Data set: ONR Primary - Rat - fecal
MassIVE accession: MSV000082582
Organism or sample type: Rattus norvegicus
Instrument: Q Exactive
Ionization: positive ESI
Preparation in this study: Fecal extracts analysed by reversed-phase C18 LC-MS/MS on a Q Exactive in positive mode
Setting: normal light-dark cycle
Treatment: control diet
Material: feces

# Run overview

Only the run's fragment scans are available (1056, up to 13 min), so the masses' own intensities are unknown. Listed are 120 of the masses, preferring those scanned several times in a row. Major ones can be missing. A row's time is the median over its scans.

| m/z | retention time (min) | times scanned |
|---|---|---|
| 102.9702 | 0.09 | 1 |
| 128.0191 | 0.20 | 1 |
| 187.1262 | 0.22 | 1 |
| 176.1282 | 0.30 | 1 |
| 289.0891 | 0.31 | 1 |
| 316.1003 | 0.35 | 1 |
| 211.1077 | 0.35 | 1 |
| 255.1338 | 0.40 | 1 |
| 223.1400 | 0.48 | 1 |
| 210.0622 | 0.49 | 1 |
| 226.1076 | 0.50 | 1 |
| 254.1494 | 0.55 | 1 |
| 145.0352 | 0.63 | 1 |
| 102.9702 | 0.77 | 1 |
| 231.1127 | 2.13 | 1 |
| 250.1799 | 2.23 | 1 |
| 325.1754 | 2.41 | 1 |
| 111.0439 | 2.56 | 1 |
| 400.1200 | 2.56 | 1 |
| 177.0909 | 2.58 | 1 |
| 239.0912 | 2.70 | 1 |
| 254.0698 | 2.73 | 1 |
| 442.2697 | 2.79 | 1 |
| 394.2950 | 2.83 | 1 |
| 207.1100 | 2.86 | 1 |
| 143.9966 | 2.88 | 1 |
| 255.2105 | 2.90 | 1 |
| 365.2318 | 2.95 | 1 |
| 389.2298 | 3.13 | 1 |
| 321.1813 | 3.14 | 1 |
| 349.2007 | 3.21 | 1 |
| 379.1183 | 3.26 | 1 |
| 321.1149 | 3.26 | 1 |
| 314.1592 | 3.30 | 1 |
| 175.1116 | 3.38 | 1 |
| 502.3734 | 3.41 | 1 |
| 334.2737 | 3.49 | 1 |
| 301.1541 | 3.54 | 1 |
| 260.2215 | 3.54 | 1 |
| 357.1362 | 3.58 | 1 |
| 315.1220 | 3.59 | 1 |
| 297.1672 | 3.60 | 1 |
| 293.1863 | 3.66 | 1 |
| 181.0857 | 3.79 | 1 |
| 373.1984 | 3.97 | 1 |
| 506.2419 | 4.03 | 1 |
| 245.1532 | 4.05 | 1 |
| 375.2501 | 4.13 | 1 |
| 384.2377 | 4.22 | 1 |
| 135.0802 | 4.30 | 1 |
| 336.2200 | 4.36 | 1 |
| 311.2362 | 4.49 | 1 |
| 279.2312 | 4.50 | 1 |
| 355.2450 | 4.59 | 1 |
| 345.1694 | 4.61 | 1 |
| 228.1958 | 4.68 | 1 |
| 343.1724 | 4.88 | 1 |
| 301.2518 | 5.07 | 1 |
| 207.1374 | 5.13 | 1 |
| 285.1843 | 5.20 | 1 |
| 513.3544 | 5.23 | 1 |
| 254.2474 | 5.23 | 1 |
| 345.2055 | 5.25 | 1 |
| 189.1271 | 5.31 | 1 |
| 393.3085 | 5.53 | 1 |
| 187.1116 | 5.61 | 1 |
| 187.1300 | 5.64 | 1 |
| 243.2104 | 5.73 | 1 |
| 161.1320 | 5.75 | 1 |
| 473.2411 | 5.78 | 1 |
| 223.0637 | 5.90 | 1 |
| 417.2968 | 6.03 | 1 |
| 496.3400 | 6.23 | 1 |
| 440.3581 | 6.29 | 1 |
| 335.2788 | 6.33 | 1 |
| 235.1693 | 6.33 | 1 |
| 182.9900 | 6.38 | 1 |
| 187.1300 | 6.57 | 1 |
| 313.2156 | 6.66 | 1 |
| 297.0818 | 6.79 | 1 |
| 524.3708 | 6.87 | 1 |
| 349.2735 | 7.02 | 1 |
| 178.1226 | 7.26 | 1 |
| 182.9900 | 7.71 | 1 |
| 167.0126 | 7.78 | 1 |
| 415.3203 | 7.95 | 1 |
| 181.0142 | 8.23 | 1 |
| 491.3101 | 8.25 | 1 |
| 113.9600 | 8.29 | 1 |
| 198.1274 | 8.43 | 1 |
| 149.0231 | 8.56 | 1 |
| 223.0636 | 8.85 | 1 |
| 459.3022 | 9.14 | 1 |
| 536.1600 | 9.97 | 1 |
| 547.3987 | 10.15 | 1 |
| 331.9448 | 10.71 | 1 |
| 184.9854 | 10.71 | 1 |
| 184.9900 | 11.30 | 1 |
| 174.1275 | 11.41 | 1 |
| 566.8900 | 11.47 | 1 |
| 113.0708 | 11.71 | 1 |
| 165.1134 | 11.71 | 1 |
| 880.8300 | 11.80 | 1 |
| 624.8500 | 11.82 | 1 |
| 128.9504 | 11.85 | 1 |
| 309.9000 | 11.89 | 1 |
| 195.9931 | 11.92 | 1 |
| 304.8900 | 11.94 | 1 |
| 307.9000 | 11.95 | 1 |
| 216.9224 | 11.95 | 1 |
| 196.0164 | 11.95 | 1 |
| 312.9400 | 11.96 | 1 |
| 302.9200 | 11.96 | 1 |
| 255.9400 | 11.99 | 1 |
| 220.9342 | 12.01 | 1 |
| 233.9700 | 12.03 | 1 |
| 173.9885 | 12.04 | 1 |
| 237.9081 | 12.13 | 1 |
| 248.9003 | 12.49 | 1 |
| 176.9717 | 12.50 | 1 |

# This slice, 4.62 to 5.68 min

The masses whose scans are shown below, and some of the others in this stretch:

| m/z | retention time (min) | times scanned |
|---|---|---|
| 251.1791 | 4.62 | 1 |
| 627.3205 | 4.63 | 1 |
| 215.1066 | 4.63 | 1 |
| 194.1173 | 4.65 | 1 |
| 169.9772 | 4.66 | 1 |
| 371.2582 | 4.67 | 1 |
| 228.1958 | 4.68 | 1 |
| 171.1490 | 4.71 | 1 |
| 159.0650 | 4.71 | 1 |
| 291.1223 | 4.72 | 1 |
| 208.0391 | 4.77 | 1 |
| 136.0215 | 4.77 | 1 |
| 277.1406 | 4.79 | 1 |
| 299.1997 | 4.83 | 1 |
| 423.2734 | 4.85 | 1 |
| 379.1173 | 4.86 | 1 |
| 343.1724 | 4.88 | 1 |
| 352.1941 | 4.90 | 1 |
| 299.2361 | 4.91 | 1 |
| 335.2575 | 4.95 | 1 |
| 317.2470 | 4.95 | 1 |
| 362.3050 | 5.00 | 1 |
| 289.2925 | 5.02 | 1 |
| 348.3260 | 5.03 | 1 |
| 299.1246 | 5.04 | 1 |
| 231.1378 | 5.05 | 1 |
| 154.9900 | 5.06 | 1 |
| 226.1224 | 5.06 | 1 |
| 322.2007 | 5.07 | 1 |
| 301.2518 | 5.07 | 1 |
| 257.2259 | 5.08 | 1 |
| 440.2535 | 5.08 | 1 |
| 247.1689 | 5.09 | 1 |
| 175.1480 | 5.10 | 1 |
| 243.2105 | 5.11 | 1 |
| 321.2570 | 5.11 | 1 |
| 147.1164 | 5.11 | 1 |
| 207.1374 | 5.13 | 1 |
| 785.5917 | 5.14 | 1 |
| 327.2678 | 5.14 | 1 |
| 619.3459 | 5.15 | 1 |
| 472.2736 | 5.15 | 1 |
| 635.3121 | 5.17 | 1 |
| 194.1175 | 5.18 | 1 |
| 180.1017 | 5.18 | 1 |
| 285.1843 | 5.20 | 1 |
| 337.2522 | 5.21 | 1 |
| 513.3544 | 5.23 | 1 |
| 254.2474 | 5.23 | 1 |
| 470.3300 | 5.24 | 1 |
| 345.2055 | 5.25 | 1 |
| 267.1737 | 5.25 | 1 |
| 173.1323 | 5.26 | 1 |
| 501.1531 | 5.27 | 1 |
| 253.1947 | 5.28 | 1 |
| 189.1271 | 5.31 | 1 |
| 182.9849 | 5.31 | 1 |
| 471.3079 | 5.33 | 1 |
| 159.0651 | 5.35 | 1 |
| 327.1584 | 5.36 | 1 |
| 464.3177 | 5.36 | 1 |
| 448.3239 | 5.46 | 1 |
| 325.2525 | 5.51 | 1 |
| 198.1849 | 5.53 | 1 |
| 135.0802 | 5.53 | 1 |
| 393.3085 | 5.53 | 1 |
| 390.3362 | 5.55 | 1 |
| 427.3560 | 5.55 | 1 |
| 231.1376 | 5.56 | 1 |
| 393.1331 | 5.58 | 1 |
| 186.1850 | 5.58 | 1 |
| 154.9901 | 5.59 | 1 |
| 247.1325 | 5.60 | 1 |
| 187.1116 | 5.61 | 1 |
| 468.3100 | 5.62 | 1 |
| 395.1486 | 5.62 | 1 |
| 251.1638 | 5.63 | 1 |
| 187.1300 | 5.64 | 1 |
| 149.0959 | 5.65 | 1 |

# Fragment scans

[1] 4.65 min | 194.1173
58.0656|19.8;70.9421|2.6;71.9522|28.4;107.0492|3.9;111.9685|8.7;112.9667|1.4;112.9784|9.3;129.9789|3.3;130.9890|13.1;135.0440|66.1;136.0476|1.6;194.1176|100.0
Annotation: Likely formula C11H16NO2 ([M]+, ion C11H16NO2+).
Candidates for C11H16NO2 [M]+, with the chance of each: 0.48 (4-carboxyphenyl)methyl-trimethylazanium, C[N+](C)(C)Cc1ccc(C(=O)O)cc1; 0.03 (3-carboxyphenyl)methyl-trimethylazanium, C[N+](C)(C)Cc1cccc(C(=O)O)c1; 0.49 something else
Annotated peaks: 58.0656: C3H8N+; 107.0492: C7H7O+ (C4H9NO lost); 135.0440: C8H7O2+ (C3H9N lost); 194.1176: C11H16NO2+ (precursor)

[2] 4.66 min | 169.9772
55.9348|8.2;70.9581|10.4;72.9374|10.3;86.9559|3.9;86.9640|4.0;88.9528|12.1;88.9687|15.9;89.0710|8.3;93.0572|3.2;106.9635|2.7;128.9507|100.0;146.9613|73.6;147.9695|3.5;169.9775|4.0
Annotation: Reads as inorganic or metal-containing ion.

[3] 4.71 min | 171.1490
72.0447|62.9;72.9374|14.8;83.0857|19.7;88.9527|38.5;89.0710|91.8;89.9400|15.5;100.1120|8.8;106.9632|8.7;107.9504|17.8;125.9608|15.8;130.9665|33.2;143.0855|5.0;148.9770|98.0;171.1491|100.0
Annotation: Ion formula C9H19N2O+; adduct and structure open.

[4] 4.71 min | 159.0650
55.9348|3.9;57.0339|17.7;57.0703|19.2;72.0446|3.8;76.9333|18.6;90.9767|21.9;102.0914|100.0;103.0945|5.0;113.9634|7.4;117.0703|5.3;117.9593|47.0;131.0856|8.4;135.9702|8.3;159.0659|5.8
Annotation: Best ion formula, uncertain: C7H11O4+. A better scan would help confirm this.

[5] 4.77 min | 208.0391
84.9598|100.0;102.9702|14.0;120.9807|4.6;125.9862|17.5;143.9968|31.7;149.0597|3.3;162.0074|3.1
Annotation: Probably not a sample metabolite as such: calcium adduct ion, CaC7H10N3O2+.

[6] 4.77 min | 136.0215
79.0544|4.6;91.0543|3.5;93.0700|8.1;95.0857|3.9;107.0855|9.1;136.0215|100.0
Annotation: Best ion formula, uncertain: C7H6NS+.

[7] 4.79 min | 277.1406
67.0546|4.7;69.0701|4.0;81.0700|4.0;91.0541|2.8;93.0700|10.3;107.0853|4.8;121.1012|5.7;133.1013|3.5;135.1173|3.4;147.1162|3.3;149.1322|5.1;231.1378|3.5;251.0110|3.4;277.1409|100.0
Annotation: Likely formula C14H22O4 ([M+Na]+, ion C14H22NaO4+).
Annotated peaks: 67.0546: C5H7+; 69.0701: C5H9+; 81.0700: C6H9+; 91.0541: C7H7+; 93.0700: C7H9+; 107.0853: C8H11+; 121.1012: C9H13+; 133.1013: C10H13+; 135.1173: C10H15+; 147.1162: C11H15+; 149.1322: C11H17+; 277.1409: C14H22NaO4+ (precursor)

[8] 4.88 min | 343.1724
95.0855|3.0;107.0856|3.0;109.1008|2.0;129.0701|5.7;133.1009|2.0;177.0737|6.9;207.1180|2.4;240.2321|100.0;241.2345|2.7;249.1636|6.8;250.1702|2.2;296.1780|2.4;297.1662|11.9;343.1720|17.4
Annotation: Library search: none. No confident formula. Losses from the precursor: CH2O2 to 297.1662. Small ions: 129.0701 C10H9+.

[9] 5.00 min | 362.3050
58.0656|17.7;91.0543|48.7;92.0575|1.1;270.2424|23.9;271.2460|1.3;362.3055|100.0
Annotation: Likely C[N+](C)(CCCCCCCCCCCCCC(=O)O)Cc1ccccc1 or a close isomer (C23H40NO2, [M]+). Class: Benzene and substituted derivatives.
Annotated peaks: 58.0656: C3H8N+; 91.0543: C7H7+; 270.2424: C16H32NO2+ (C7H8 lost); 362.3055: C23H40NO2+ (precursor)

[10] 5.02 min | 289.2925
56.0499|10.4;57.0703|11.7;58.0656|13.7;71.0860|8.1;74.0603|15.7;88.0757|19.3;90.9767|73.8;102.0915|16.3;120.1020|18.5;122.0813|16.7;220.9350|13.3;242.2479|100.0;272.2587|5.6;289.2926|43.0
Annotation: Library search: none. No confident formula. Small ions: 88.0757 C4H10NO+, 74.0603 C3H8NO+, 71.0860 C5H11+, 58.0656 C3H8N+, 57.0703 C4H9+, 56.0499 C3H6N+.

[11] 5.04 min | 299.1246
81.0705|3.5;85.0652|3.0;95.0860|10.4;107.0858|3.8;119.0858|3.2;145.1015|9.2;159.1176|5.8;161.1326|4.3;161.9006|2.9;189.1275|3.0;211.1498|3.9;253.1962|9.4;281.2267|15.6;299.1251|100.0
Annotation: Ion formula C16H20NaO4+; adduct and structure open. Another ion of the same compound would help confirm this.
Annotated peaks: 81.0705: C6H9+; 85.0652: C5H9O+; 95.0860: C7H11+; 107.0858: C8H11+; 119.0858: C9H11+; 145.1015: C11H13+; 159.1176: C12H15+; 161.1326: C12H17+; 189.1275: C13H17O+; 299.1251: C16H20NaO4+ (precursor)

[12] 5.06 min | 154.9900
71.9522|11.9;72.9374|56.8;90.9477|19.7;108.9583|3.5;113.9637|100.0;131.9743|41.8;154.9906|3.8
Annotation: Reads as inorganic or metal-containing ion.

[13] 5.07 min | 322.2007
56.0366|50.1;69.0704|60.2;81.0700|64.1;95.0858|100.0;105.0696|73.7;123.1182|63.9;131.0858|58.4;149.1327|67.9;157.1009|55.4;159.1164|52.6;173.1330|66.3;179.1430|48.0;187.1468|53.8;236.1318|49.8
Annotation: Best ion formula, uncertain: C18H28NO4+.
Annotated peaks: 69.0704: C5H9+; 81.0700: C6H9+; 95.0858: C7H11+; 105.0696: C8H9+; 131.0858: C10H11+; 149.1327: C11H17+; 157.1009: C12H13+; 159.1164: C12H15+; 173.1330: C13H17+; 179.1430: C12H19O+

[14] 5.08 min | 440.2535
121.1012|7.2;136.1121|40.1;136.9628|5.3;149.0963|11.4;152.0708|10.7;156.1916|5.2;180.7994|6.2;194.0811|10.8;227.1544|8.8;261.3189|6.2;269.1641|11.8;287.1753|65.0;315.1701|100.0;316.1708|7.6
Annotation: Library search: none. Tentative formulas, best first: C25H34N3O4+ 0.74; C21H40NNaO5P+ 0.08. If right, neutral C25H33N3O4, [M+H]+. Assuming C25H34N3O4+: assigned product ions: 315.1701 C18H23N2O3+, 287.1753 C17H23N2O2+, 269.1641 C17H21N2O+, 227.1544 C15H19N2+, 194.0811 C10H12NO3+, 152.0708 C8H10NO2+, 149.0963 C10H13O+, 136.1121 C9H14N+, 121.1012 C9H13+.

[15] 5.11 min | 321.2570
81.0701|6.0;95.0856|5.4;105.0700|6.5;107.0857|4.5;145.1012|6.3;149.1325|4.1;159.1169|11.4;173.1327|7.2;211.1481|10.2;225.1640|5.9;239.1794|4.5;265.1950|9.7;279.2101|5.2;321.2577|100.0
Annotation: Best ion formula, uncertain: C24H33+. A better scan would help confirm this.
Candidates for C24H36O2 [M+H-2H2O]+, with the chance of each: 0.26 CC12CCC(O)CC1=CC(O)C1C2CCC2(C)C(C3=CCCC3)CCC12; 0.05 CC#CC(C)(O)C1CCC2C3CC=C4CC(O)CCC4(C)C3CCC21C; 0.05 CC12CCC(C3=CCCC3)CC1=CC(O)C1C2CCC2(C)C(O)CCC12; 0.03 C=CCC1(O)CC2C3CC=C4CC(O)CCC4(C)C3CCC2(C)C1=CC; 0.61 something else
Annotated peaks: 81.0701: C6H9+; 95.0856: C7H11+; 105.0700: C8H9+; 107.0857: C8H11+; 145.1012: C11H13+; 149.1325: C11H17+; 159.1169: C12H15+; 173.1327: C13H17+; 211.1481: C16H19+; 225.1640: C17H21+ (C7H12 lost); 239.1794: C18H23+ (C6H10 lost); 265.1950: C20H25+ (C4H8 lost); 279.2101: C21H27+ (C3H6 lost); 321.2577: C24H33+ (precursor)

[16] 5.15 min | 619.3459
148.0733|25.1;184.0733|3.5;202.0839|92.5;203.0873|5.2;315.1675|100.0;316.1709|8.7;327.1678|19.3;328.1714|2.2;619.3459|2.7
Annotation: Likely Stercobilinogen, CCC1C(=O)NC(Cc2[nH]c(Cc3[nH]c(CC4NC(=O)C(C)C4CC)c(C)c3CCC(=O)O)c(CCC(=O)O)c2C)C1C (C33H48N4O6, [M+Na]+).
Candidates for C33H48N4O6 [M+Na]+, with the chance of each: 0.77 Stercobilinogen, CCC1C(=O)NC(Cc2[nH]c(Cc3[nH]c(CC4NC(=O)C(C)C4CC)c(C)c3CCC(=O)O)c(CCC(=O)O)c2C)C1C; 0.23 something else
Annotated peaks: 148.0733: C7H11NNaO+; 202.0839: C10H13NNaO2+; 619.3459: C33H48N4NaO6+ (precursor)

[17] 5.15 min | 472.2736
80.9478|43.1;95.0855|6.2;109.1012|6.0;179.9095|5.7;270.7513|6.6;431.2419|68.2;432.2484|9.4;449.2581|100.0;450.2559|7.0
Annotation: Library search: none. No confident formula. Small ions: 109.1012 C8H13+, 95.0855 C7H11+.

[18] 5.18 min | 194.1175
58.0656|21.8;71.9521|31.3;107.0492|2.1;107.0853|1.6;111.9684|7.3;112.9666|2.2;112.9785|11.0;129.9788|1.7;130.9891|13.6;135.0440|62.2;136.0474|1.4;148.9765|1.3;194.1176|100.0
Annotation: Likely formula C11H16NO2 ([M]+, ion C11H16NO2+).
Candidates for C11H16NO2 [M]+, with the chance of each: 0.48 (4-carboxyphenyl)methyl-trimethylazanium, C[N+](C)(C)Cc1ccc(C(=O)O)cc1; 0.03 (3-carboxyphenyl)methyl-trimethylazanium, C[N+](C)(C)Cc1cccc(C(=O)O)c1; 0.49 something else
Annotated peaks: 58.0656: C3H8N+; 135.0440: C8H7O2+ (C3H9N lost); 194.1176: C11H16NO2+ (precursor)

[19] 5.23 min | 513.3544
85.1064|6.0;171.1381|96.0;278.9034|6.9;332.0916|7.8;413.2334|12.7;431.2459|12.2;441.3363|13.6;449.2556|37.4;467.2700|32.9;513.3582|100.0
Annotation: Best ion formula, uncertain: C30H50NaO5+. A better scan would help confirm this.
Annotated peaks: 171.1381: C10H19O2+; 513.3582: C30H50NaO5+ (precursor)

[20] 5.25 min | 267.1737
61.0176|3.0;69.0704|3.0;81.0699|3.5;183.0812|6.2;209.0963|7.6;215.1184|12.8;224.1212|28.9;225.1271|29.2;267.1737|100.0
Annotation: Best ion formula, uncertain: C19H23O+. A better scan would help confirm this.
Candidates for C19H22O [M+H]+, with the chance of each: 0.07 4-benzylidene-2,6-di(propan-2-yl)cyclohexa-2,5-dien-1-one, CC(C)C1=CC(=Cc2ccccc2)C=C(C(C)C)C1=O; 0.05 CCCc1cccc2c1CC(=O)CC21CC2=CCC1C2; 0.04 CC(C)c1ccc2c(c1)C1(CC(=O)C2)CC2=CCC1C2; 0.03 CCCc1ccc2c(c1)C1(CC(=O)C2)CC2=CCC1C2; 0.03 CC(C)c1ccc2c(c1)CC(=O)CC21CC2=CCC1C2; 0.78 something else
Annotated peaks: 69.0704: C5H9+; 81.0699: C6H9+; 183.0812: C13H11O+ (C6H12 lost); 209.0963: C15H13O+ (C4H10 lost); 225.1271: C16H17O+ (C3H6 lost); 267.1737: C19H23O+ (precursor)

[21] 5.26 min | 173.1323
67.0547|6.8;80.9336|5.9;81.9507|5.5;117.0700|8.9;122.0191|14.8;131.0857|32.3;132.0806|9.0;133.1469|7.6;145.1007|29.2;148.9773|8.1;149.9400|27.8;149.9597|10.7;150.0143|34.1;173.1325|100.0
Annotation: Ion formula C13H17+; adduct and structure open.

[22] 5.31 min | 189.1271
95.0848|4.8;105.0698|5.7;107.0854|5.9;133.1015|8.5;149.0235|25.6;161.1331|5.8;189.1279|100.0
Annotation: Likely formula C13H16O ([M+H]+, ion C13H17O+).
Candidates for C13H16O [M+H]+, with the chance of each: 0.39 1-(cyclohexen-1-yl)cyclohexa-2,4-diene-1-carbaldehyde, O=CC1(C2=CCCCC2)C=CC=CC1; 0.14 1,8,9-trimethyltetracyclo[4.4.0.02,8.03,5]dec-9-en-7-one, CC1=CC2(C)C3C(=O)C1(C)C2C1CC13; 0.06 CC(C)=C1C=CC2CC=C(C=O)CC12; 0.03 1-methyl-2-[[(1E)-2-methylbuta-1,3-dienoxy]methyl]benzene, C=CC(C)=COCc1ccccc1C; 0.38 something else
Annotated peaks: 95.0848: C7H11+ (C6H6O lost); 105.0698: C8H9+ (C5H8O lost); 107.0854: C8H11+ (C5H6O lost); 133.1015: C10H13+ (C3H4O lost); 161.1331: C12H17+ (CO lost); 189.1279: C13H17O+ (precursor)

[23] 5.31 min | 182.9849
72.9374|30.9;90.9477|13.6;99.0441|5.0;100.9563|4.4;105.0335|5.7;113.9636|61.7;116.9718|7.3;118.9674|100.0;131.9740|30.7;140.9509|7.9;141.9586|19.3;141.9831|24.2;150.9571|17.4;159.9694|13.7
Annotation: Reads as inorganic or metal-containing ion.

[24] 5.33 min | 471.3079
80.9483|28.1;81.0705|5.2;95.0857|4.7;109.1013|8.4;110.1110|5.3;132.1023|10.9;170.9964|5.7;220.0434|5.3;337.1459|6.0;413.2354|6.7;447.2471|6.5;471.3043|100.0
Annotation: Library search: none. No confident formula. Small ions: 132.1023 C6H14NO2+, 109.1013 C8H13+, 95.0857 C7H11+, 81.0705 C6H9+.

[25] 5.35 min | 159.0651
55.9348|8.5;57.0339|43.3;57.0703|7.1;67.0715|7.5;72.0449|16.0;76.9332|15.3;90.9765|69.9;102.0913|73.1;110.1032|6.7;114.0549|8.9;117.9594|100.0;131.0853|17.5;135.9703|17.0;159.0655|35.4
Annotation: Best ion formula, uncertain: C7H11O4+.

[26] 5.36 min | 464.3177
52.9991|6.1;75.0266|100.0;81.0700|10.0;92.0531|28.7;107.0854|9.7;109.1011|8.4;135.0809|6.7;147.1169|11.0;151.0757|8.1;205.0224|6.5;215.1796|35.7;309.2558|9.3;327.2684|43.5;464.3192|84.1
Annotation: Best ion formula, uncertain: C27H46NO3S+. Class: Steroids and steroid derivatives.
Candidates for C27H45NO3S [M+H]+, with the chance of each: 0.14 CSCCNC(=O)CCC(C)C1CCC2C3CCC4CC(O)CCC4(C)C3CC(=O)C12C (in silico); 0.86 something else
Annotated peaks: 75.0266: C3H7S+; 81.0700: C6H9+; 92.0531: C3H10NS+; 107.0854: C8H11+; 109.1011: C8H13+; 135.0809: C9H11O+; 147.1169: C11H15+; 151.0757: C9H11O2+; 215.1796: C16H23+; 327.2684: C23H35O+; 464.3192: C27H46NO3S+ (precursor)

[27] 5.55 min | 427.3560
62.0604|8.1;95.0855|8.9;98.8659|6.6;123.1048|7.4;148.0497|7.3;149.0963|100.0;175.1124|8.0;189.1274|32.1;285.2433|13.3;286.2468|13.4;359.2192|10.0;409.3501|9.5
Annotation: Ion formula C29H47O2+; adduct and structure open. A better scan would help confirm this.
Annotated peaks: 95.0855: C7H11+; 149.0963: C10H13O+; 175.1124: C12H15O+; 189.1274: C13H17O+

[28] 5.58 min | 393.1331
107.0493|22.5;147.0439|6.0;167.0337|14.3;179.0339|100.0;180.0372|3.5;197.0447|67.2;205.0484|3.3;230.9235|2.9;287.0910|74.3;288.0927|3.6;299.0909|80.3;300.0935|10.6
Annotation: Likely formula C23H20O6 ([M+H]+, ion C23H21O6+). Class: Diarylheptanoids.
Candidates for C23H20O6 [M+H]+, with the chance of each: 0.17 COc1cc(O)c(Cc2ccccc2O)c(O)c1C(=O)C=Cc1ccc(O)cc1; 0.14 methylphelligrin A, COc1cc2c(c(O)c1Cc1ccccc1O)C(=O)CC(c1ccc(O)cc1)O2; 0.11 Methylphelligrin B, COc1cc(O)c2c(c1Cc1ccccc1O)OC(c1ccc(O)cc1)CC2=O; 0.10 COc1cc(O)c(Cc2ccccc2O)c2c1C(=O)CC(c1ccc(O)cc1)O2 (in silico); 0.48 something else
Annotated peaks: 107.0493: C7H7O+; 147.0439: C9H7O2+; 167.0337: C8H7O4+; 179.0339: C9H7O4+; 197.0447: C9H9O5+; 287.0910: C16H15O5+; 299.0909: C17H15O5+ (C6H6O lost)

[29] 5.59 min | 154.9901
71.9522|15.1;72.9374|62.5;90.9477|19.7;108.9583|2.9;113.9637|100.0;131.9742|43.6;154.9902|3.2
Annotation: Reads as inorganic or metal-containing ion.

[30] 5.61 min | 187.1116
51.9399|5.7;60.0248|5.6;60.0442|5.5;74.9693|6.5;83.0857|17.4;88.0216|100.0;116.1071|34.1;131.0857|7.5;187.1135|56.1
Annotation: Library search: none. No confident formula. Small ions: 131.0857 C10H11+.

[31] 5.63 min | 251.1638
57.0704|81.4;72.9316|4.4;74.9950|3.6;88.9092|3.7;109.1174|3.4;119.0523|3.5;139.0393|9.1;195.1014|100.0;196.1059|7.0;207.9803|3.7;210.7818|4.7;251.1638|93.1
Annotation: Likely 3,5-Di-Tert-Butyl-4-Hydroxybenzoic Acid, CC(C)(C)c1cc(C(=O)O)cc(C(C)(C)C)c1O (C15H22O3, [M+H]+). Class: Benzene and substituted derivatives.
Candidates for C15H22O3 [M+H]+, with the chance of each: 0.70 3,5-Di-Tert-Butyl-4-Hydroxybenzoic Acid, CC(C)(C)c1cc(C(=O)O)cc(C(C)(C)C)c1O; 0.30 something else
Annotated peaks: 57.0704: C4H9+ (*C(C)(C)C); 139.0393: C7H7O3+; 195.1014: C11H15O3+ (*c1cc(C(=O)O)cc(C(C)(C)C)c1O); 251.1638: C15H23O3+ (precursor)

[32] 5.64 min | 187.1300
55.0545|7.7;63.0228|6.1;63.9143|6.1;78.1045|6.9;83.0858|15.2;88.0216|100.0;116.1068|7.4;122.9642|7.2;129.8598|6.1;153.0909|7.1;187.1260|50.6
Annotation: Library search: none. No confident formula.

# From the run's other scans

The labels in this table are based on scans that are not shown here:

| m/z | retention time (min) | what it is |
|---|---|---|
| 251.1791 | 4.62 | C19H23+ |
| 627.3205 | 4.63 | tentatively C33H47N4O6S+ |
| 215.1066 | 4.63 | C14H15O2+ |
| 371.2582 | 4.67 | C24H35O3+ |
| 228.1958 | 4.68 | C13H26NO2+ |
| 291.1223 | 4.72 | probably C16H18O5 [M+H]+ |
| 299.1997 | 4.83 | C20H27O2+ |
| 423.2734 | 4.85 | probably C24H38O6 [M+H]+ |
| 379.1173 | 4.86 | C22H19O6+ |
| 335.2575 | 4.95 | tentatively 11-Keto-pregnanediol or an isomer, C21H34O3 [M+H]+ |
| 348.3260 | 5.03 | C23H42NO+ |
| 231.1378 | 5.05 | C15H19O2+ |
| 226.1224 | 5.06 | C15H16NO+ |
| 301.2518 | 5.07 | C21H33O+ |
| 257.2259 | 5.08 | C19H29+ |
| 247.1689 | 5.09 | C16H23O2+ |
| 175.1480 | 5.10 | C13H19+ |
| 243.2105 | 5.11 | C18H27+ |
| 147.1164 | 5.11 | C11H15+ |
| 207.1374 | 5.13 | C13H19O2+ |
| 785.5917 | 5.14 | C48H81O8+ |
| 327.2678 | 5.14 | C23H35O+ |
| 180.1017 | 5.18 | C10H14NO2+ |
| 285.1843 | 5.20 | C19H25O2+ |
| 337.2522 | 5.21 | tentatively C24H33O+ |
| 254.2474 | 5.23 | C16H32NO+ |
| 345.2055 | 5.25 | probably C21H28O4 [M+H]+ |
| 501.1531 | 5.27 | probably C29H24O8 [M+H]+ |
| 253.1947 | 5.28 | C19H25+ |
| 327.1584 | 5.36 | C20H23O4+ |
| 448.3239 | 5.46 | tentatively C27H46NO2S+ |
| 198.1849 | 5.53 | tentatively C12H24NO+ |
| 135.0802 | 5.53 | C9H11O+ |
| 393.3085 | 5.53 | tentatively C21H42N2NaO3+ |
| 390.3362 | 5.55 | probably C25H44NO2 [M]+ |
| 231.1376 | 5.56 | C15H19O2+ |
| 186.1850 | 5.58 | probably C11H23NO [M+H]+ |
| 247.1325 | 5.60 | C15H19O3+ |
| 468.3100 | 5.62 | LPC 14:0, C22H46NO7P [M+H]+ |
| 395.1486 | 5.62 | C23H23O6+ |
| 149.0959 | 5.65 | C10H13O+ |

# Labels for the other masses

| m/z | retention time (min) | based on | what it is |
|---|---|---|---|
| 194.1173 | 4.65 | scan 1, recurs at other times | probably C11H16NO2 [M]+ (perhaps background, or a peak's tail) |
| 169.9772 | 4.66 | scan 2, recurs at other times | probably an inorganic or metal-containing ion (perhaps background, or a peak's tail) |
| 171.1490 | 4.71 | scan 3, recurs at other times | probably C9H19N2O+ (perhaps background, or a peak's tail) |
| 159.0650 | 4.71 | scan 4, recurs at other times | tentatively C7H11O4+ (perhaps background, or a peak's tail) |
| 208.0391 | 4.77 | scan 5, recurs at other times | probably a calcium adduct ion (perhaps background, or a peak's tail) |
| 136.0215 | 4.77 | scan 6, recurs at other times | tentatively C7H6NS+ (perhaps background, or a peak's tail) |
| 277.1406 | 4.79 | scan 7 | probably C14H22O4 [M+Na]+ |
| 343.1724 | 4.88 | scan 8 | unlabelled |
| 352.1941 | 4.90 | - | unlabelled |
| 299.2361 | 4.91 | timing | probably [M+H-2H2O]+ of the molecule that gives 335.2575 (tentatively 11-Keto-pregnanediol or an isomer) |
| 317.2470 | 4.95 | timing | probably [M+H-H2O]+ of the molecule that gives 335.2575 (tentatively 11-Keto-pregnanediol or an isomer) |
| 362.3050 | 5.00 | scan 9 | likely C[N+](C)(CCCCCCCCCCCCCC(=O)O)Cc1ccccc1 or an isomer, C23H40NO2 [M]+ |
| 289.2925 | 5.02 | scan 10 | unlabelled |
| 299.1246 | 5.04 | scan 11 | probably C16H20NaO4+ |
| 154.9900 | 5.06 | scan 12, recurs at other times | probably an inorganic or metal-containing ion (perhaps background, or a peak's tail) |
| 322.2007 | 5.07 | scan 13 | tentatively C18H28NO4+ |
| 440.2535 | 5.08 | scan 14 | unlabelled |
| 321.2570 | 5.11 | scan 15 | tentatively C24H33+ |
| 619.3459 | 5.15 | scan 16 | likely Stercobilinogen, C33H48N4O6 [M+Na]+ |
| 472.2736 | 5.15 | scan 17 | unlabelled |
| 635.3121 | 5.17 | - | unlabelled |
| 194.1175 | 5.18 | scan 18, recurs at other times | probably C11H16NO2 [M]+ (perhaps background, or a peak's tail) |
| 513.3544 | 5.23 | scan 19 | tentatively C30H50NaO5+ |
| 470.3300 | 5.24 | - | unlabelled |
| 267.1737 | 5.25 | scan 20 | tentatively C19H23O+ |
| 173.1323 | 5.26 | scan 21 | probably C13H17+ |
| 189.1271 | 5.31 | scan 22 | probably C13H16O [M+H]+ |
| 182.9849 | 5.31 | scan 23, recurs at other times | probably an inorganic or metal-containing ion (perhaps background, or a peak's tail) |
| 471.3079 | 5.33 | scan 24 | unlabelled |
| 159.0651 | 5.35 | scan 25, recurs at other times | tentatively C7H11O4+ (perhaps background, or a peak's tail) |
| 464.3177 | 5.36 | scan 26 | tentatively C27H46NO3S+ |
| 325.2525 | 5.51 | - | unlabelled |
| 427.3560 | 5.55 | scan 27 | probably C29H47O2+ |
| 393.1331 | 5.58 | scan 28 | probably C23H20O6 [M+H]+ |
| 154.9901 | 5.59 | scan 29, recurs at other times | probably an inorganic or metal-containing ion (perhaps background, or a peak's tail) |
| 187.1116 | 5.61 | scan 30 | unlabelled |
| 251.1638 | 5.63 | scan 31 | likely 3,5-Di-Tert-Butyl-4-Hydroxybenzoic Acid, C15H22O3 [M+H]+, usually a lab contaminant |
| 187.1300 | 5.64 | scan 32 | unlabelled |

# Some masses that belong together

- At 4.95 min, 3 masses probably come from one molecule, tentatively 11-Keto-pregnanediol or an isomer (C21H34O3): 335.2575 [M+H]+, 317.2470 [M+H-H2O]+ and 299.2361 [M+H-2H2O]+.